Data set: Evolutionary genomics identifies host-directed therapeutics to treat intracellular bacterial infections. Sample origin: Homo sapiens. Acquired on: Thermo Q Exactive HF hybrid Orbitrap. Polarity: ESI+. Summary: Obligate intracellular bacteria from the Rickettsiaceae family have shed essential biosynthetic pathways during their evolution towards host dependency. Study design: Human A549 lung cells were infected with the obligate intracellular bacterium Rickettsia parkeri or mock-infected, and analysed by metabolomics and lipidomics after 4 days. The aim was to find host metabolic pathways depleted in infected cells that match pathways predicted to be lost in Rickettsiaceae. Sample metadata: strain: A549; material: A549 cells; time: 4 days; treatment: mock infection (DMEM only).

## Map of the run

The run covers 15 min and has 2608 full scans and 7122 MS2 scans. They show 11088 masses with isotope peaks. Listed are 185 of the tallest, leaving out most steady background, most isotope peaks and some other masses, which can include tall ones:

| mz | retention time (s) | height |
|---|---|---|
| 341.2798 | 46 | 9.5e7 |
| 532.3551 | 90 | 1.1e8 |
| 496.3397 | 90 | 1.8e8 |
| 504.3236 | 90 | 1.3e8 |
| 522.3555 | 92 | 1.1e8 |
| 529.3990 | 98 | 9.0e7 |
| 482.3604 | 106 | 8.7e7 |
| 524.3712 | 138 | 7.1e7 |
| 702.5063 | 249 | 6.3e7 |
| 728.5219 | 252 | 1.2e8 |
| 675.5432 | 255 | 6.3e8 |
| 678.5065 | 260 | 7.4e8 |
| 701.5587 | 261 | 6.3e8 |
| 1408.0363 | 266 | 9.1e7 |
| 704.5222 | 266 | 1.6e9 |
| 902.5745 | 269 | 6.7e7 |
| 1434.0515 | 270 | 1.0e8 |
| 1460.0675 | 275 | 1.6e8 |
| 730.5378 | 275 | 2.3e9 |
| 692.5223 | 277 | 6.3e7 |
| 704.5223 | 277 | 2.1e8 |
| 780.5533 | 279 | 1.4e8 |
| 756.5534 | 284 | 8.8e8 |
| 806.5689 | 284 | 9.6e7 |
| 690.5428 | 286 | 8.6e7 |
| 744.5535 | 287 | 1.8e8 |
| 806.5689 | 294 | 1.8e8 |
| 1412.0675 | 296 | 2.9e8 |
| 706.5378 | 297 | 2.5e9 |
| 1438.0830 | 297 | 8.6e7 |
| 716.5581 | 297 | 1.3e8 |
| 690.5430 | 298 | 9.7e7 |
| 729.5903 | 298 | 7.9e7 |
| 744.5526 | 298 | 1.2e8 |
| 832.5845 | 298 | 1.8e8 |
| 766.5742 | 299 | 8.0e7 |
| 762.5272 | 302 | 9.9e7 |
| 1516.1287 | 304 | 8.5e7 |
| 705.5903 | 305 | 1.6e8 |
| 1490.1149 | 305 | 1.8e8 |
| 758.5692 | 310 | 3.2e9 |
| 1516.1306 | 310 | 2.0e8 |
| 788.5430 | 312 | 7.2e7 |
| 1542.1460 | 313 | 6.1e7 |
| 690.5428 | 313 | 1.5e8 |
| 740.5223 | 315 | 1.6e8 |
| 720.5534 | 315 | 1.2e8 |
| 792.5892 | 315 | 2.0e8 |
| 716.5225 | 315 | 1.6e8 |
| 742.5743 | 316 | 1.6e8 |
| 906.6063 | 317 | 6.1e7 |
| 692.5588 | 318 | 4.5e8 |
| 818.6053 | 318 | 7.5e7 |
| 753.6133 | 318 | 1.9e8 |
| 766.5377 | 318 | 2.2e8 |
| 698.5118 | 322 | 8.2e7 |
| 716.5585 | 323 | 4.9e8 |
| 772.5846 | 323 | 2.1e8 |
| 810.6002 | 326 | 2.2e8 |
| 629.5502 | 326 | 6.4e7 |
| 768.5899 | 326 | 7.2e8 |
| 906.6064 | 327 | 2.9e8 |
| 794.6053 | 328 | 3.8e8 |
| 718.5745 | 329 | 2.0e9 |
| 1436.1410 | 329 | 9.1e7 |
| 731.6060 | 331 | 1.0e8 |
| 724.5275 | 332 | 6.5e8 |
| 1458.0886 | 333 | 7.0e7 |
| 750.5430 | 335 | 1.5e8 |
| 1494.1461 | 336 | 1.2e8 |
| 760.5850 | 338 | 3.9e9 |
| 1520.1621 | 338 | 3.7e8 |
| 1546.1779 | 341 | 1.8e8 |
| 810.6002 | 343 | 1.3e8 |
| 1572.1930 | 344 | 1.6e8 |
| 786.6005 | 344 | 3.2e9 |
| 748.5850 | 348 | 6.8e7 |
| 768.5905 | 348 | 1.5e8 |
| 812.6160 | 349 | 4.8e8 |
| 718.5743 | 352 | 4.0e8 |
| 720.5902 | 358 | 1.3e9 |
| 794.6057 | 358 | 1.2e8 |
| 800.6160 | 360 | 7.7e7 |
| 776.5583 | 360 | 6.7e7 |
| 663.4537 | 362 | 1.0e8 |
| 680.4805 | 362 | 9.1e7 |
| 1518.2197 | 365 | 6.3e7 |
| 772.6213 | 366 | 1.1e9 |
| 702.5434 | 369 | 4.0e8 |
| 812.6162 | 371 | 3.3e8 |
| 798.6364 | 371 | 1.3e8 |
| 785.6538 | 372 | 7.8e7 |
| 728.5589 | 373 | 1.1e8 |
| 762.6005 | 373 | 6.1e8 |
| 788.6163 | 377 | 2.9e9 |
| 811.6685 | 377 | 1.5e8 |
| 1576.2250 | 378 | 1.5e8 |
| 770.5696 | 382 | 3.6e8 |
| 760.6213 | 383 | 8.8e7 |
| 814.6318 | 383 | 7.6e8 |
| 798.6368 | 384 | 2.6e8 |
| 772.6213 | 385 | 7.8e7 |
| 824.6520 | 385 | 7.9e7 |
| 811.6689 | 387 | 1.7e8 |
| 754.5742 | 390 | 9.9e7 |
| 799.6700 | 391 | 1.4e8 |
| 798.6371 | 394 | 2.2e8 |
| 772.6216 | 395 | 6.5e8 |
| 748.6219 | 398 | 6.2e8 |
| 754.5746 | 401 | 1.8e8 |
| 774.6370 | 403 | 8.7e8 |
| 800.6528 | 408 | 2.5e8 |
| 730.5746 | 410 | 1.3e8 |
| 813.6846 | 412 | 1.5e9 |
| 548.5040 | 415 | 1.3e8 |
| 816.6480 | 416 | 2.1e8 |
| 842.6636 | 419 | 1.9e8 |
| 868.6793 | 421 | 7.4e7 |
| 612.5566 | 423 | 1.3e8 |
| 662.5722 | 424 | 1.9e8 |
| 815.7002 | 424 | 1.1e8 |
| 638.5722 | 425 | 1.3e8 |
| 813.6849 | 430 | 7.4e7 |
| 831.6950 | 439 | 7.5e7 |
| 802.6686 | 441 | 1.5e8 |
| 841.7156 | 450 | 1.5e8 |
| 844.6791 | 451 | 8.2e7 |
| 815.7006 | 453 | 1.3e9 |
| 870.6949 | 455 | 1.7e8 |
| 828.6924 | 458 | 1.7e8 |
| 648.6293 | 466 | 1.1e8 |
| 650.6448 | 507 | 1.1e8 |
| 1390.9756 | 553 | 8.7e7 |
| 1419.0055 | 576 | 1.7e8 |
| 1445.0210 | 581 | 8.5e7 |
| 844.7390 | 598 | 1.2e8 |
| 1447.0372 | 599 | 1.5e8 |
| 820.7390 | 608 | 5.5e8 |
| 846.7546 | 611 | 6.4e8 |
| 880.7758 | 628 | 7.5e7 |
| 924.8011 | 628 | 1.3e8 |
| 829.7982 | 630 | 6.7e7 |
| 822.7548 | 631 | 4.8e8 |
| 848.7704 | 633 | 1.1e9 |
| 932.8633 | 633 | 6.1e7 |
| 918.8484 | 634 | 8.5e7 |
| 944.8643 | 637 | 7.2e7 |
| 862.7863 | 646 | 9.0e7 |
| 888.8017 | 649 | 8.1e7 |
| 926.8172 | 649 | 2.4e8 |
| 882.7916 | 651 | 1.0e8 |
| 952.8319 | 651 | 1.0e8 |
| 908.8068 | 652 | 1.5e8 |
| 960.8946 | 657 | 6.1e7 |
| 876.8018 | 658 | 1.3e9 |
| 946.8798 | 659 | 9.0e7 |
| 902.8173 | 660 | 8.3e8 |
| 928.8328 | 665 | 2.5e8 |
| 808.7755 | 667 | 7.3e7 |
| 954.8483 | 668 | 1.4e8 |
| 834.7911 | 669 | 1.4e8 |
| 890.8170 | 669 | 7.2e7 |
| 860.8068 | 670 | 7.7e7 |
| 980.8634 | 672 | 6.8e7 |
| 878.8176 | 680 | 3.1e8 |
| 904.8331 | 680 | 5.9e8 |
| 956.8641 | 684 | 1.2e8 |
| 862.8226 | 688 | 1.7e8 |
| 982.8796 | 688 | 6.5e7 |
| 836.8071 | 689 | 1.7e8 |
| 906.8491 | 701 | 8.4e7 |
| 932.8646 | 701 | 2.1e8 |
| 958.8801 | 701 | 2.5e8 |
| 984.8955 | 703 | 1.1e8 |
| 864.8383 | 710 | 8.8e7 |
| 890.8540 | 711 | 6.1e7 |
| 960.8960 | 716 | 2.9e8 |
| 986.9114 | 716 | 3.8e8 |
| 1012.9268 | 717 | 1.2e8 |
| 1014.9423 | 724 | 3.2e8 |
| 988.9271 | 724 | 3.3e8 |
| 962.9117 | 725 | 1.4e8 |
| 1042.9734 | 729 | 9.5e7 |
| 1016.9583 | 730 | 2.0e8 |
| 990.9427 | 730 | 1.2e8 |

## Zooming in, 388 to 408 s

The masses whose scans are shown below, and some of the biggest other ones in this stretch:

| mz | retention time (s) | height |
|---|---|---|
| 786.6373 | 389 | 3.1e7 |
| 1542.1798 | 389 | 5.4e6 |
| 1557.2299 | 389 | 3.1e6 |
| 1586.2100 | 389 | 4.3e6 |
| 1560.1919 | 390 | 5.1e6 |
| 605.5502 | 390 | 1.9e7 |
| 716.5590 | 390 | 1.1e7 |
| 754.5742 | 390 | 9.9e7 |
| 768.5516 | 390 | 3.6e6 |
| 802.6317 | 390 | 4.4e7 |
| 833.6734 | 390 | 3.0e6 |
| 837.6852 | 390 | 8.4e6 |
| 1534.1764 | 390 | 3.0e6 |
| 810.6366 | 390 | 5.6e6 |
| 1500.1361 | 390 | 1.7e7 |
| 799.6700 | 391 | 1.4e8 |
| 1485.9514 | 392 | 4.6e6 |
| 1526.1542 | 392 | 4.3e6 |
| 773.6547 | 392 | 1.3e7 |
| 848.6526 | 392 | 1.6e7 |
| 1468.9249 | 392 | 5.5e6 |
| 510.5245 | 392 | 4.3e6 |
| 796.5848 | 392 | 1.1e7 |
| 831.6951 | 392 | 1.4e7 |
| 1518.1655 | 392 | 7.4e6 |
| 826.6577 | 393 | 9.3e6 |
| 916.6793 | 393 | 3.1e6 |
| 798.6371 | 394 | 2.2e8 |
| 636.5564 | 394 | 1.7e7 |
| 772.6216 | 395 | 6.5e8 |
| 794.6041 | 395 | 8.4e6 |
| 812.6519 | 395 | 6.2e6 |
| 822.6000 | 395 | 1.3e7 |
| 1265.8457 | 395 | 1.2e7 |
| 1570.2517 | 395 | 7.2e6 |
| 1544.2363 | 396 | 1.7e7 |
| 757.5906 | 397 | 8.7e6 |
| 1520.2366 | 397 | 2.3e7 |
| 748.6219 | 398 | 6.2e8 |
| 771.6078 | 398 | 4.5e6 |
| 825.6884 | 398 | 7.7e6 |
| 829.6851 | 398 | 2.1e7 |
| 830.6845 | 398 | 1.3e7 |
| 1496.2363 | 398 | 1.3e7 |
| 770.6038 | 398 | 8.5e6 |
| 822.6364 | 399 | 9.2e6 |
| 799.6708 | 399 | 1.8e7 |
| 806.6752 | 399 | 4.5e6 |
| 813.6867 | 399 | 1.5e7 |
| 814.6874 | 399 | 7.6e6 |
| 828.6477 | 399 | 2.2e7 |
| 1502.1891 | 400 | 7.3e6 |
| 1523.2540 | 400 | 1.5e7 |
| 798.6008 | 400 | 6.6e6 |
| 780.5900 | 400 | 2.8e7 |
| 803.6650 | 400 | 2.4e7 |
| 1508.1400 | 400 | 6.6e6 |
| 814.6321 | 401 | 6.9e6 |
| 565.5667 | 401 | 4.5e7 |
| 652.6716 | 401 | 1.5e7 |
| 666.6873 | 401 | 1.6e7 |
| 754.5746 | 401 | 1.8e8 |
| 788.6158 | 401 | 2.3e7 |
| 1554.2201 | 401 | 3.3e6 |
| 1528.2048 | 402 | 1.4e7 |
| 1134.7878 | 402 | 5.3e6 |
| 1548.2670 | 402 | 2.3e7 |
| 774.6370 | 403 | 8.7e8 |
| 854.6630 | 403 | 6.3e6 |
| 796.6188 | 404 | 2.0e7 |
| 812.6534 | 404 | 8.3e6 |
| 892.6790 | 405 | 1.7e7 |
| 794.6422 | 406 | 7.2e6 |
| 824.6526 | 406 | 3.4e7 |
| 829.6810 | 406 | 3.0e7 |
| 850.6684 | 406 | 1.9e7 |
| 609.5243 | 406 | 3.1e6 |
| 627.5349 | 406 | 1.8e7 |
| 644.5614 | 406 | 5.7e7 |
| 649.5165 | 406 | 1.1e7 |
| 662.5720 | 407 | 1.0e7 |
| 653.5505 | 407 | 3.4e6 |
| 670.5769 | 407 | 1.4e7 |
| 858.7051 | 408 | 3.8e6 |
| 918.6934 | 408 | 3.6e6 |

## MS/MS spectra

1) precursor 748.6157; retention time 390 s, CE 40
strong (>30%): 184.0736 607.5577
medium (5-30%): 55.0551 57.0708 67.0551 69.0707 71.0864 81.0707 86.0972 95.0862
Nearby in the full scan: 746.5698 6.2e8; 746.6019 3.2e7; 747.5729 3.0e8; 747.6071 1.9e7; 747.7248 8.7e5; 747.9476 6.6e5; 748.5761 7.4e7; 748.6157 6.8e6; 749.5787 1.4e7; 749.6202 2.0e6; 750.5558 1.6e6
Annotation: By mass alone: 95.0862 C7H11+, 86.0972 C5H12N+, 81.0707 C6H9+, 71.0864 C5H11+, 69.0707 C5H9+, 67.0551 C5H7+, 57.0708 C4H9+, 55.0551 C4H7+. Formula: undetermined. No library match. The spectrum may be mixed.

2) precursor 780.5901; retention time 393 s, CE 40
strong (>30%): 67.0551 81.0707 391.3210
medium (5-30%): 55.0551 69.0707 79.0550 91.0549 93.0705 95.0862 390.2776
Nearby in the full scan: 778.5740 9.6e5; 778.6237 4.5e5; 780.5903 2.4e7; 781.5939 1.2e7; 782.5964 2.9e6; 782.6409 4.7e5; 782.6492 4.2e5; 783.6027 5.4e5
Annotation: Ion formula C45H83NO7P+; adduct and structure open.
Assigned peaks: 55.0551: C4H7+; 67.0551: C5H7+; 69.0707: C5H9+; 79.0550: C6H7+; 81.0707: C6H9+; 91.0549: C7H7+; 93.0705: C7H9+; 95.0862: C7H11+; 390.2776: C24H38O4+•

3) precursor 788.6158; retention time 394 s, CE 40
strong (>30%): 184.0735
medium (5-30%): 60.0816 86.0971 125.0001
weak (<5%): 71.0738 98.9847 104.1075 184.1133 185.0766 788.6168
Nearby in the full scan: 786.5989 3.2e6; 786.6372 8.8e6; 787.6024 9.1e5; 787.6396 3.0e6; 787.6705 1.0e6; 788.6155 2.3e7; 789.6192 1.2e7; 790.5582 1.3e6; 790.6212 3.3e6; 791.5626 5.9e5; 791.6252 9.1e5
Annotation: PC 36:1, C44H86NO8P, [M+H]+; phosphatidylcholine by its class-specific fragments.
Assigned peaks: 60.0816: C3H10N+; 86.0971: C5H12N+; 125.0001: C2H6O4P+; 184.0735: C5H15NO4P+; 788.6168: C44H87NO8P+ precursor

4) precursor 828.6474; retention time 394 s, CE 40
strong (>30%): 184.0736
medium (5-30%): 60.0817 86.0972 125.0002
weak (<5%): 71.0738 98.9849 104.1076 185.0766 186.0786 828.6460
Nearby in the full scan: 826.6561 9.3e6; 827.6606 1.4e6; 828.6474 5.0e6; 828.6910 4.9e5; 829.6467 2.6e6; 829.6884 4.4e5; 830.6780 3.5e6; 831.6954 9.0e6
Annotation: Ion formula C47H91NO8P+; adduct and structure open. Likely class: Glycerophospholipids.
Assigned peaks: 60.0817: C3H10N+; 86.0972: C5H12N+; 125.0002: C2H6O4P+; 184.0736: C5H15NO4P+; 828.6460: C47H91NO8P+ precursor

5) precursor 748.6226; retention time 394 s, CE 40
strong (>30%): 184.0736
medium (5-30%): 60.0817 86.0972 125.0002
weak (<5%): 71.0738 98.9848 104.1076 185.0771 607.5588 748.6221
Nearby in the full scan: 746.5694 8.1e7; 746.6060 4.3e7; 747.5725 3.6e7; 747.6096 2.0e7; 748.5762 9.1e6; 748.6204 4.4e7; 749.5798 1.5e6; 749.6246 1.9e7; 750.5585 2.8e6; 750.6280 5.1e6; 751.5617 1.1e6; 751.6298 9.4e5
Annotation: ether phosphatidylcholine; PC O-34:0; C42H86NO7P; [M+H]+.
Assigned peaks: 60.0817: C3H10N+; 86.0972: C5H12N+; 125.0002: C2H6O4P+; 184.0736: C5H15NO4P+; 748.6221: C42H87NO7P+ precursor

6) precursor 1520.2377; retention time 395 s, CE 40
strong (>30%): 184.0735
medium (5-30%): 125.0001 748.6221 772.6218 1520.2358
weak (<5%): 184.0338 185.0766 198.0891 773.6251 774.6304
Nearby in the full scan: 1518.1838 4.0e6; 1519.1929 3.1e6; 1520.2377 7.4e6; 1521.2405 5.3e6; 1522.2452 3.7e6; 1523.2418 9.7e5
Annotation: Probably PC O-35:1, C43H86NO7P, as [2M+H]+. This ion alone may not settle the call.
Assigned peaks: 125.0001: C2H6O4P+; 184.0735: C5H15NO4P+; 1520.2358: C86H173N2O14P2+ precursor

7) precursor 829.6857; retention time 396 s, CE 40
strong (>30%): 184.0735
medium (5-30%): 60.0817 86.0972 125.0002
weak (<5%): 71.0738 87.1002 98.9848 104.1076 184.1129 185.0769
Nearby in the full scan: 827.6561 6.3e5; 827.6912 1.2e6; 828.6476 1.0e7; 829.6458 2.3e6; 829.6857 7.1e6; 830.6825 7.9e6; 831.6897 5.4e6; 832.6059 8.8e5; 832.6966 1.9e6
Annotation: By mass alone: 86.0972 C5H12N+, 60.0817 C3H10N+. Formula: undetermined. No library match.

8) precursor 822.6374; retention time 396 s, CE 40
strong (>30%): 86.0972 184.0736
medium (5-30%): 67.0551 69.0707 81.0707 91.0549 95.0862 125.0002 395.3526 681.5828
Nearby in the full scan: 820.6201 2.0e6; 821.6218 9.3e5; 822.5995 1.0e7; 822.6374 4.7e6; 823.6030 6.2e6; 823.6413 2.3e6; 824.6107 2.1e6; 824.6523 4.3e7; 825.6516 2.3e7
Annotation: Probably PC O-40:5, C48H88NO7P, as [M+H]+. The spectrum may be mixed.
Assigned peaks: 67.0551: C5H7+; 69.0707: C5H9+; 81.0707: C6H9+; 86.0972: C5H12N+; 91.0549: C7H7+; 95.0862: C7H11+; 125.0002: C2H6O4P+; 184.0736: C5H15NO4P+; 681.5828: C38H82O7P+

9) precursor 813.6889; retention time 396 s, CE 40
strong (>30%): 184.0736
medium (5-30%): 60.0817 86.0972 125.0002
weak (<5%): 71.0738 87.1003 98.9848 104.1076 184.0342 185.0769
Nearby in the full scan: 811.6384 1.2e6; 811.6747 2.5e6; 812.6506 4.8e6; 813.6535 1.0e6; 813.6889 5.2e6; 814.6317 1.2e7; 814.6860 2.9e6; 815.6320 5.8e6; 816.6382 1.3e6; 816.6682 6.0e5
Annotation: By mass alone: 86.0972 C5H12N+, 60.0817 C3H10N+. Formula: undetermined. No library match.

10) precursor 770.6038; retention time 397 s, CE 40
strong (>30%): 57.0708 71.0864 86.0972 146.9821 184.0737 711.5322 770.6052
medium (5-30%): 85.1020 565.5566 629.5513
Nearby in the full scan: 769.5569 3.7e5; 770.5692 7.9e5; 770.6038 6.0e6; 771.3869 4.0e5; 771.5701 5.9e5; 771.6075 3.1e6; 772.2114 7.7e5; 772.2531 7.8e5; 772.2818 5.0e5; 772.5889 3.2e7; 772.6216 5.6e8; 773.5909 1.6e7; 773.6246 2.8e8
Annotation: Comes out with scan 5, and the two masses fit one molecule, C42H86NO7P, as [M+H]+ there and [M+Na]+ here. The ion is then C42H86NNaO7P+.
Assigned peaks: 57.0708: C4H9+; 71.0864: C5H11+; 85.1020: C6H13+; 86.0972: C5H12N+; 146.9821: C2H5NaO4P+; 711.5322: C39H77NaO7P+ (loss of C3H9N); 770.6052: C42H86NNaO7P+ precursor

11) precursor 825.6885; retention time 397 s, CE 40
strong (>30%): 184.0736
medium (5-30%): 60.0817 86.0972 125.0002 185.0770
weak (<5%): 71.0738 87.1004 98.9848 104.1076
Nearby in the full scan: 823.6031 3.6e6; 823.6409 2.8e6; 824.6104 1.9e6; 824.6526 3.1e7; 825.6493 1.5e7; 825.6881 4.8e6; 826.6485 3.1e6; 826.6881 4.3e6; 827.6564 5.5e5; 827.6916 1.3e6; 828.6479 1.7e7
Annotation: By mass alone: 86.0972 C5H12N+, 60.0817 C3H10N+. Formula: undetermined. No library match. The spectrum may be mixed.

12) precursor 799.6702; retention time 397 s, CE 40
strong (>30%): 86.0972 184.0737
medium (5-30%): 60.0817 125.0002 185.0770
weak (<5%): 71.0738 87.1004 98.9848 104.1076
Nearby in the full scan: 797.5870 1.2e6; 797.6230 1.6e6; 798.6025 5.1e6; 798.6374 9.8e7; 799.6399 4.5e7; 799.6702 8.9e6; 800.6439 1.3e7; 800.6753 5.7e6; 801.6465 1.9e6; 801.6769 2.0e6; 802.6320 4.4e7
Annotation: Ion formula C46H92N2O6P+; adduct and structure open.
Assigned peaks: 60.0817: C3H10N+; 86.0972: C5H12N+; 125.0002: C2H6O4P+; 184.0737: C5H15NO4P+

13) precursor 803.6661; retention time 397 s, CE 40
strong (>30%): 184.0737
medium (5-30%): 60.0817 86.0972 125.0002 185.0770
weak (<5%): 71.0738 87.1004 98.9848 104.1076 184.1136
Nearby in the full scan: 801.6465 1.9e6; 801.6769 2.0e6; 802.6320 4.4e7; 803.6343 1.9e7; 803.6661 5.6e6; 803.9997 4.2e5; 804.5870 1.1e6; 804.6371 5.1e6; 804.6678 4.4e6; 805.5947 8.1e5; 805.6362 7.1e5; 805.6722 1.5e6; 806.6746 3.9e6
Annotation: By mass alone: 86.0972 C5H12N+, 60.0817 C3H10N+. Formula: undetermined. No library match. The spectrum may be mixed.

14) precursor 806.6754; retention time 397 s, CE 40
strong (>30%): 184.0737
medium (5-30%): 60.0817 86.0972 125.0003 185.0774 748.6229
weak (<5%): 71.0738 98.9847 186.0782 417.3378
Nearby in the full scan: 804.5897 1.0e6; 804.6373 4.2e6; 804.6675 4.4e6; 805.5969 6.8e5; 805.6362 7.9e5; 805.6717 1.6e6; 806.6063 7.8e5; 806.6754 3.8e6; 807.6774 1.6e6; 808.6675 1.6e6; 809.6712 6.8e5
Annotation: By mass alone: 86.0972 C5H12N+, 60.0817 C3H10N+. Formula: undetermined. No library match.

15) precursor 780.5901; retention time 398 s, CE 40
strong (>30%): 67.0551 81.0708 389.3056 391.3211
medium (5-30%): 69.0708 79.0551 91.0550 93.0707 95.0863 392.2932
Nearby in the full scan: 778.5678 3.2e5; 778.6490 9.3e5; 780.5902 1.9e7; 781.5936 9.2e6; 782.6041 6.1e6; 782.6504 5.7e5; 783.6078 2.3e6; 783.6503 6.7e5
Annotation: Ion formula C45H83NO7P+; adduct and structure open.
Assigned peaks: 67.0551: C5H7+; 69.0708: C5H9+; 79.0551: C6H7+; 81.0708: C6H9+; 91.0550: C7H7+; 93.0707: C7H9+; 95.0863: C7H11+; 392.2932: C24H40O4+•

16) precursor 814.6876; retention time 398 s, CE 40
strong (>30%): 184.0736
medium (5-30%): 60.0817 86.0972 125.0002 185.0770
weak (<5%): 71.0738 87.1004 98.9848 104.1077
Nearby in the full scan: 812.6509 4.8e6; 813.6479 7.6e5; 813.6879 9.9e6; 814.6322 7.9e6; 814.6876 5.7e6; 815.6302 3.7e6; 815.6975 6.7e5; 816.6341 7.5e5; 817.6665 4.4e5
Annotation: [M+H]+ of SM 42:2;O2, C47H93N2O6P. What was isolated is the M+1 isotope of that ion. The spectrum may be mixed.

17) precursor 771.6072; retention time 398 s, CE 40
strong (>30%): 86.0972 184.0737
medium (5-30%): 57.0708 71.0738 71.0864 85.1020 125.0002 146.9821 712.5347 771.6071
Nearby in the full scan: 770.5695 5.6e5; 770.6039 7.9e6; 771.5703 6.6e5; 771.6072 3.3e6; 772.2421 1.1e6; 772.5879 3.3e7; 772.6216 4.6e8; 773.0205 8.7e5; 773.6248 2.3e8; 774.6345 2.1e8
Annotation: Best ion formula, uncertain: C42H86NNaO7P+. Likely class: Glycerophospholipids. What was isolated is the M+1 isotope of that ion.

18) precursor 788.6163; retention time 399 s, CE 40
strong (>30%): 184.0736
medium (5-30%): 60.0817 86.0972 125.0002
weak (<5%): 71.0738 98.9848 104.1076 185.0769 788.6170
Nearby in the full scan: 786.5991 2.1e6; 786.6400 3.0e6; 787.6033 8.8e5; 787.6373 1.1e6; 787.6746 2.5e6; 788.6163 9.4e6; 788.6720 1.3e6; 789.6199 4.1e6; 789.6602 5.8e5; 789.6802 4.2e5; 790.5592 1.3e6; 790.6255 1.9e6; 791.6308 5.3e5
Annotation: Lipid: PC 36:1 (C44H86NO8P, [M+H]+). Sum composition; the individual chains are not resolved.
Assigned peaks: 60.0817: C3H10N+; 86.0972: C5H12N+; 125.0002: C2H6O4P+; 184.0736: C5H15NO4P+; 788.6170: C44H87NO8P+ precursor

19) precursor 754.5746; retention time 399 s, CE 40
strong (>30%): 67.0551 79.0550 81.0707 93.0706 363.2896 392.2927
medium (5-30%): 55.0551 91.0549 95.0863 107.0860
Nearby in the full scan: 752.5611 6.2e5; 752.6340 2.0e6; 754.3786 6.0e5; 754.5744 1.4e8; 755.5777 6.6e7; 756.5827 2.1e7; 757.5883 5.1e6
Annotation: Ion formula C43H81NO7P+; adduct and structure open.
Assigned peaks: 55.0551: C4H7+; 67.0551: C5H7+; 79.0550: C6H7+; 81.0707: C6H9+; 91.0549: C7H7+; 93.0706: C7H9+; 95.0863: C7H11+; 107.0860: C8H11+

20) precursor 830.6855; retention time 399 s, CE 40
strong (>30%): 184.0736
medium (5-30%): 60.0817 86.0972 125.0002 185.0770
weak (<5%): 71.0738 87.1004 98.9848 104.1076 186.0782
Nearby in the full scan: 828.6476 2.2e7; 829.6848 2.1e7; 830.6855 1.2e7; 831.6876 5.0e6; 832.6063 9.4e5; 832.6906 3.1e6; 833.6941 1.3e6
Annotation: By mass alone: 86.0972 C5H12N+, 60.0817 C3H10N+. Formula: undetermined. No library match.

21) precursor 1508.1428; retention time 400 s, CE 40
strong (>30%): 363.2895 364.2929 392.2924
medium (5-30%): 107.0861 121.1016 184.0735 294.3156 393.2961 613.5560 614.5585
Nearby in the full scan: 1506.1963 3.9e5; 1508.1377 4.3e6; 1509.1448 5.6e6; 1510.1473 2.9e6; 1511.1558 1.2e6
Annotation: Ion formula C86H161N2O14P2+; adduct and structure open. This ion alone may not settle the call.

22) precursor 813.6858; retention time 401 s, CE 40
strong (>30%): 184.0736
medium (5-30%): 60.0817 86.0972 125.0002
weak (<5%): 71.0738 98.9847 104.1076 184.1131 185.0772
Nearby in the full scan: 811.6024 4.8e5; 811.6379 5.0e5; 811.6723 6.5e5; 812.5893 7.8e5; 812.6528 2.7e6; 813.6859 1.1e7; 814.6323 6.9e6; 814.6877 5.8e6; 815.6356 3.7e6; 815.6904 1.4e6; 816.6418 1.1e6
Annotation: Level 3: SM 42:2;O2 | C47H93N2O6P | [M+H]+.
Assigned peaks: 60.0817: C3H10N+; 86.0972: C5H12N+; 125.0002: C2H6O4P+; 184.0736: C5H15NO4P+

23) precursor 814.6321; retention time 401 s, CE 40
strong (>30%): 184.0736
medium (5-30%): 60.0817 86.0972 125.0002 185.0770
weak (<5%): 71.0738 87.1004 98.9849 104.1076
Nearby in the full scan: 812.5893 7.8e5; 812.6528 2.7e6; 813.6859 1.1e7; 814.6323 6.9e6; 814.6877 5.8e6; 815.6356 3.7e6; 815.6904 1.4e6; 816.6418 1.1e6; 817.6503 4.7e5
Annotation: Fragments are those of a phosphatidylcholine. Mass fits PC 38:2, C46H88NO8P, as [M+H]+.
Assigned peaks: 60.0817: C3H10N+; 86.0972: C5H12N+; 125.0002: C2H6O4P+; 184.0736: C5H15NO4P+

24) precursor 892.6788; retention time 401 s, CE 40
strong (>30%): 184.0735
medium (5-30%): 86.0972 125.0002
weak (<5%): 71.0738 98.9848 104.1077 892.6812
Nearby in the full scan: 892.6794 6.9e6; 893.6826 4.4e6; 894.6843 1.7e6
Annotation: Lipid: PC 44:5 (C52H94NO8P, [M+H]+).
Assigned peaks: 86.0972: C5H12N+; 125.0002: C2H6O4P+; 184.0735: C5H15NO4P+; 892.6812: C52H95NO8P+ precursor

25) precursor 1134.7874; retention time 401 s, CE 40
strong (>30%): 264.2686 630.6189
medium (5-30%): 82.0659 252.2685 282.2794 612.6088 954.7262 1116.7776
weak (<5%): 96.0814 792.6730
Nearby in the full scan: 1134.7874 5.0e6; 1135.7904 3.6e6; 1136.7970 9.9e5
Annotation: Best ion formula, uncertain: C60H112NO18+. This spectrum alone may not be enough to confirm it.

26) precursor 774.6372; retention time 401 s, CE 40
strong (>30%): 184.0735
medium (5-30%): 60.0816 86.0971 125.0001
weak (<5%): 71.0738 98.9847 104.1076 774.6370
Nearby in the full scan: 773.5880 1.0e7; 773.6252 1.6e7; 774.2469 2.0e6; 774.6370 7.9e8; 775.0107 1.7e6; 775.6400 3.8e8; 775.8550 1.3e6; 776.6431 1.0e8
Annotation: Lipid: PC O-36:1 (C44H88NO7P, [M+H]+).
Assigned peaks: 60.0816: C3H10N+; 86.0971: C5H12N+; 125.0001: C2H6O4P+; 184.0735: C5H15NO4P+; 774.6370: C44H89NO7P+ precursor

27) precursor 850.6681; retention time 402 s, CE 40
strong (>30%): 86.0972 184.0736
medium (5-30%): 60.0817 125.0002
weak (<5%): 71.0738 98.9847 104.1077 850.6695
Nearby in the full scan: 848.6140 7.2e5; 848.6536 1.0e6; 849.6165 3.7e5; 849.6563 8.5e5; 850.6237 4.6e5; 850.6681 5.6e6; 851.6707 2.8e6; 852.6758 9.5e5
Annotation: ether phosphatidylcholine; PC O-42:5; C50H92NO7P; [M+H]+.
Assigned peaks: 60.0817: C3H10N+; 86.0972: C5H12N+; 125.0002: C2H6O4P+; 184.0736: C5H15NO4P+; 850.6695: C50H93NO7P+ precursor

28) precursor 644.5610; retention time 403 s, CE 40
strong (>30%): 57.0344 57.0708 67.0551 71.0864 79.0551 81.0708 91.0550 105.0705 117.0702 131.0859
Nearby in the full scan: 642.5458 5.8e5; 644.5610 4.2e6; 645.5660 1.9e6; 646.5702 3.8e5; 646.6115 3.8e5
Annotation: Ion formula C41H74NO4+; adduct and structure open. Likely class: Glycerolipids.
Assigned peaks: 57.0344: C3H5O+; 57.0708: C4H9+; 67.0551: C5H7+; 71.0864: C5H11+; 79.0551: C6H7+; 81.0708: C6H9+; 91.0550: C7H7+; 105.0705: C8H9+; 117.0702: C9H9+; 131.0859: C10H11+

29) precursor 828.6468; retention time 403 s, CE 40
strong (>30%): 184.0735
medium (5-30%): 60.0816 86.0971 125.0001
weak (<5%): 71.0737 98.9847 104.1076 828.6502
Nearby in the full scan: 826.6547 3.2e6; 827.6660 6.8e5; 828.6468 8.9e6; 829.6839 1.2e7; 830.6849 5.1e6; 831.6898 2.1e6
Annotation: Ion formula C47H91NO8P+; adduct and structure open.
Assigned peaks: 60.0816: C3H10N+; 86.0971: C5H12N+; 125.0001: C2H6O4P+; 184.0735: C5H15NO4P+; 828.6502: C47H91NO8P+ precursor

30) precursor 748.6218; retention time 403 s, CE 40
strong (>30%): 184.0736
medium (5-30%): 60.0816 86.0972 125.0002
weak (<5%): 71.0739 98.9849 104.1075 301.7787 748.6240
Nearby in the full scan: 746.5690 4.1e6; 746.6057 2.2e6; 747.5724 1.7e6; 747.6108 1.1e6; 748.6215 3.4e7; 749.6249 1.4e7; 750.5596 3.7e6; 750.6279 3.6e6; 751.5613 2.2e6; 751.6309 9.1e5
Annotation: ether phosphatidylcholine; PC O-34:0; C42H86NO7P; [M+H]+.
Assigned peaks: 60.0816: C3H10N+; 86.0972: C5H12N+; 125.0002: C2H6O4P+; 184.0736: C5H15NO4P+; 748.6240: C42H87NO7P+ precursor

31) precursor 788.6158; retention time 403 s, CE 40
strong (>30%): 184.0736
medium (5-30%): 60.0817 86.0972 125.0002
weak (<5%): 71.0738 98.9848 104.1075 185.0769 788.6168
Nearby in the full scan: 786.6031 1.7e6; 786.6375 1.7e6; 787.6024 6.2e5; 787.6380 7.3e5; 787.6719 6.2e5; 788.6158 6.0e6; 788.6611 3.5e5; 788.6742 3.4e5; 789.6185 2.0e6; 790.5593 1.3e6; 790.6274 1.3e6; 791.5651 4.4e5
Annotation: Level 3: PC 36:1 | C44H86NO8P | [M+H]+.
Assigned peaks: 60.0817: C3H10N+; 86.0972: C5H12N+; 125.0002: C2H6O4P+; 184.0736: C5H15NO4P+; 788.6168: C44H87NO8P+ precursor

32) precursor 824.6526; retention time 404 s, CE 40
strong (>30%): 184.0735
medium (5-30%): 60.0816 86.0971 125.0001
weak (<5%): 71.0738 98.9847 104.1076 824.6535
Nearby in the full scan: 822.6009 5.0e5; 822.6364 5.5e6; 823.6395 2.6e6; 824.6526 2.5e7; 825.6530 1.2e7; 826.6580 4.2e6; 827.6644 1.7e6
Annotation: Level 3: PC O-40:4 | C48H90NO7P | [M+H]+.
Assigned peaks: 60.0816: C3H10N+; 86.0971: C5H12N+; 125.0001: C2H6O4P+; 184.0735: C5H15NO4P+; 824.6535: C48H91NO7P+ precursor

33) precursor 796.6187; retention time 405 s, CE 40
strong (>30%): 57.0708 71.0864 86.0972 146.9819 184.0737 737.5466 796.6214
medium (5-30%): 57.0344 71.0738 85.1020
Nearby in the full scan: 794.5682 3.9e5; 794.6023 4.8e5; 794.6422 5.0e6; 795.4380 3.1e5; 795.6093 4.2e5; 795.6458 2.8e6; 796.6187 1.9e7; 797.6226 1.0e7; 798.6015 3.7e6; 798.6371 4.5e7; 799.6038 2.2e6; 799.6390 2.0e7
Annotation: Appears at about the same time as scan 26, and together they fit one molecule, C44H88NO7P, as [M+H]+ there and [M+Na]+ here. [M+Na]+ of PC O-36:1, C44H88NO7P. This ion alone may not settle the call.
Assigned peaks: 57.0344: C3H5O+; 57.0708: C4H9+; 71.0864: C5H11+; 85.1020: C6H13+; 86.0972: C5H12N+; 146.9819: C2H5NaO4P+; 796.6214: C44H88NNaO7P+ precursor

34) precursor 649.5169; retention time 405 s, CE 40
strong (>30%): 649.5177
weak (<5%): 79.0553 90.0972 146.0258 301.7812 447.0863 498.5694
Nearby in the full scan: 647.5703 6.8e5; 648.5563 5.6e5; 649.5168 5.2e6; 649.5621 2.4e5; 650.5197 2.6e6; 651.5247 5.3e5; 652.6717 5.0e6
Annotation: Elutes with scan 28, and together they fit one molecule, C41H70O4, as [M+NH4]+ there and [M+Na]+ here. So this ion is probably C41H70NaO4+.

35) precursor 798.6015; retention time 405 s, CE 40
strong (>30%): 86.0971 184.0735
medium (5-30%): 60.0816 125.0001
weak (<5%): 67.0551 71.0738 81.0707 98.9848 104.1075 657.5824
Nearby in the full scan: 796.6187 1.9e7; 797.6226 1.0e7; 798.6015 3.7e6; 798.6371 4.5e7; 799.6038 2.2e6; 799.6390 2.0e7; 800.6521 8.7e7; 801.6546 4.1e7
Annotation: Best ion formula, uncertain: C45H85NO8P+.
Assigned peaks: 60.0816: C3H10N+; 86.0971: C5H12N+; 125.0001: C2H6O4P+; 184.0735: C5H15NO4P+

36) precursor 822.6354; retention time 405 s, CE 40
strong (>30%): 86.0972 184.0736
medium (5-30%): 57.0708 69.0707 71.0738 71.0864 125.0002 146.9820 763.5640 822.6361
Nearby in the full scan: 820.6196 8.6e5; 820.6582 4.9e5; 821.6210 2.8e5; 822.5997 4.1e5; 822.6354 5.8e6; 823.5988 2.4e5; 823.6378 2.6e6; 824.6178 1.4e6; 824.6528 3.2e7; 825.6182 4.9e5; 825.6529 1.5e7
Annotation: Ion formula C46H90NNaO7P+; adduct and structure open. This ion alone may not settle the call.
Assigned peaks: 57.0708: C4H9+; 69.0707: C5H9+; 71.0864: C5H11+; 86.0972: C5H12N+; 146.9820: C2H5NaO4P+; 763.5640: C43H81NaO7P+ (loss of C3H9N); 822.6361: C46H90NNaO7P+ precursor

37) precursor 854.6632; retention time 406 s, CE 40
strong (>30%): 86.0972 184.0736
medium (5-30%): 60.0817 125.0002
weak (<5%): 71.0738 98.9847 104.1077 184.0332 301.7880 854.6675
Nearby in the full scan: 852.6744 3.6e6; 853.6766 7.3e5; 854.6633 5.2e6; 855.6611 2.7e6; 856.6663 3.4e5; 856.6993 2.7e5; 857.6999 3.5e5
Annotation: Best ion formula, uncertain: C49H93NO8P+.
Assigned peaks: 60.0817: C3H10N+; 86.0972: C5H12N+; 125.0002: C2H6O4P+; 184.0736: C5H15NO4P+; 854.6675: C49H93NO8P+ precursor

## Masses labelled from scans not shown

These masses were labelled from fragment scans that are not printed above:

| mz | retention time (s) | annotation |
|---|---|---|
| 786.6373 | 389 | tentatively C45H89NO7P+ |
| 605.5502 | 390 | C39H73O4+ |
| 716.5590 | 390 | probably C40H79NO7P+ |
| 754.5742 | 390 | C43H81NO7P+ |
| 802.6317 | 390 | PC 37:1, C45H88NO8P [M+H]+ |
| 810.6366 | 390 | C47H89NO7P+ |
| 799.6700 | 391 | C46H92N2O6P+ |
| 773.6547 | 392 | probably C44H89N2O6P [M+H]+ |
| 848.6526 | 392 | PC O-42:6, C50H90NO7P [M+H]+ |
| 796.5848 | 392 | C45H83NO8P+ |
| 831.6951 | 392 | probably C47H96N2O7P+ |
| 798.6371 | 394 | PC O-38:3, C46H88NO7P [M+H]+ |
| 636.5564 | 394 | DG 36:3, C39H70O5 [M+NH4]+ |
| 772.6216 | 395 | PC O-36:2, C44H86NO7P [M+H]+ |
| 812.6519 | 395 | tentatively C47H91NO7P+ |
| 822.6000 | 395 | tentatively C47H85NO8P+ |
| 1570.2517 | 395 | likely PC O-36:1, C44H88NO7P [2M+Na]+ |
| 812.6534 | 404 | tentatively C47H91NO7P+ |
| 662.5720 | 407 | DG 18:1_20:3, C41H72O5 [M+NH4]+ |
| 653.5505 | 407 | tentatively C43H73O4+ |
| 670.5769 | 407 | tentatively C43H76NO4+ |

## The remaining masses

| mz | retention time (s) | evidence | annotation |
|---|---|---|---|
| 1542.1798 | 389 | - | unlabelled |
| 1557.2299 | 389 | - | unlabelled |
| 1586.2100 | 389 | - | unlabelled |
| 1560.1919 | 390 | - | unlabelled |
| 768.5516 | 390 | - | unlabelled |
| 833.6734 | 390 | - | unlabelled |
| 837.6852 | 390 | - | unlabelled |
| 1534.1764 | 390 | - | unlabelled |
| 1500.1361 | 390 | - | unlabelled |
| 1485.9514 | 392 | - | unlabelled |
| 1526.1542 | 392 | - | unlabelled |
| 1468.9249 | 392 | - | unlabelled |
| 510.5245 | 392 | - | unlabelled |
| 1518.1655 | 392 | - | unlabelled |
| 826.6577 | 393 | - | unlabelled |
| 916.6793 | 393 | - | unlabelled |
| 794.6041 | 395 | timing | probably [M+Na]+ of the molecule that gives 772.6216 (PC O-36:2) |
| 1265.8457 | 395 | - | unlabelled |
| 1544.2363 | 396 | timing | probably [2M+H]+ of the molecule that gives 772.6216 (PC O-36:2) |
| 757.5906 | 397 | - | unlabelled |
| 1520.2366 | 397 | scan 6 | likely PC O-35:1, C43H86NO7P [2M+H]+ |
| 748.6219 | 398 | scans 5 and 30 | PC O-34:0, C42H86NO7P [M+H]+ |
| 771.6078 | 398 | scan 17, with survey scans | probably an isotope peak of 770.6038 |
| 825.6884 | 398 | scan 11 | unlabelled |
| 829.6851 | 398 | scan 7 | unlabelled |
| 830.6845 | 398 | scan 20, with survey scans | probably an isotope peak of 829.6851 |
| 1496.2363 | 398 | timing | probably [2M+H]+ of the molecule that gives 748.6219 (PC O-34:0) |
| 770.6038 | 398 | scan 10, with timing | probably [M+Na]+ of the molecule that gives 748.6219 (PC O-34:0) |
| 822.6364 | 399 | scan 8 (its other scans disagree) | likely PC O-40:5, C48H88NO7P [M+H]+ (the spectrum may be mixed) |
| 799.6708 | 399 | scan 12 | C46H92N2O6P+ |
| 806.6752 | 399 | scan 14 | unlabelled |
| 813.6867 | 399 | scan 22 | SM 42:2;O2, C47H93N2O6P [M+H]+ |
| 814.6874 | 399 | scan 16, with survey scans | probably an isotope peak of 813.6867 |
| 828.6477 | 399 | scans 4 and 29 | C47H91NO8P+ |
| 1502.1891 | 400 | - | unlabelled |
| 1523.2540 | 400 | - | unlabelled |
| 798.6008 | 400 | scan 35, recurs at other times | tentatively C45H85NO8P+ (perhaps background, or a peak's tail) |
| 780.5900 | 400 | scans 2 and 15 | C45H83NO7P+ |
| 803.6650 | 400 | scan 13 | unlabelled |
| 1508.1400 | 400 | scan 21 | probably C86H161N2O14P2+ |
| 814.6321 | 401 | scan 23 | PC 38:2, C46H88NO8P [M+H]+ |
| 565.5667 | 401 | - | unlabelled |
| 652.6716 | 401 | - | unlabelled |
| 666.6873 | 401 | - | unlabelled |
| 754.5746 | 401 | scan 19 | C43H81NO7P+ |
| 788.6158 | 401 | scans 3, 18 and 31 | PC 36:1, C44H86NO8P [M+H]+ |
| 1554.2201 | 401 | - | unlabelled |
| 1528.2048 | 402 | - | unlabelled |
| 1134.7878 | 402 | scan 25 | tentatively C60H112NO18+ |
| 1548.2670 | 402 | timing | probably [2M+H]+ of the molecule that gives 774.6370 (PC O-36:1) |
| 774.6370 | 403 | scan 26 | PC O-36:1, C44H88NO7P [M+H]+ |
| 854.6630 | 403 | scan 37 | tentatively C49H93NO8P+ |
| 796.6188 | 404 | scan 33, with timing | probably [M+Na]+ of the molecule that gives 774.6370 (PC O-36:1) |
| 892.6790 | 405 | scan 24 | PC 44:5, C52H94NO8P [M+H]+ |
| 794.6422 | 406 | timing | probably [M+H-H2O]+ of the molecule that gives 812.6534 (tentatively C47H90NO7P) |
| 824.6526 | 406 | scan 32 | PC O-40:4, C48H90NO7P [M+H]+ |
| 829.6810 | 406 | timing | probably [M+NH4]+ of the molecule that gives 812.6534 (tentatively C47H90NO7P) |
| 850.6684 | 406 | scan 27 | PC O-42:5, C50H92NO7P [M+H]+ |
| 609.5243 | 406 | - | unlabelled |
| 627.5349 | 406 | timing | probably [M+H-H2O]+ of the molecule that gives 662.5720 (DG 18:1_20:3) |
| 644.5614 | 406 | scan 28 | C41H74NO4+ |
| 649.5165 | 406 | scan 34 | probably C41H70NaO4+ |
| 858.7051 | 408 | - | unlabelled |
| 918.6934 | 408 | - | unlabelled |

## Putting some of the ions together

- At 395 s, 3 masses probably come from one molecule, PC O-36:2 (C44H86NO7P): 772.6216 [M+H]+, 794.6041 [M+Na]+ and 1544.2363 [2M+H]+.
- At 398 s, 3 masses probably come from one molecule, PC O-34:0 (C42H86NO7P): 748.6219 [M+H]+, 770.6038 [M+Na]+ and 1496.2363 [2M+H]+.
- At 403 s, 3 masses probably come from one molecule, PC O-36:1 (C44H88NO7P): 774.6370 [M+H]+, 796.6188 [M+Na]+ and 1548.2670 [2M+H]+.
- At 404 s, 3 masses probably come from one molecule, C47H90NO7P: 812.6534 [M+H]+, 829.6810 [M+NH4]+ and 794.6422 [M+H-H2O]+.
- At 407 s, 2 masses probably come from one molecule, DG 18:1_20:3 (C41H72O5): 662.5720 [M+NH4]+ and 627.5349 [M+H-H2O]+.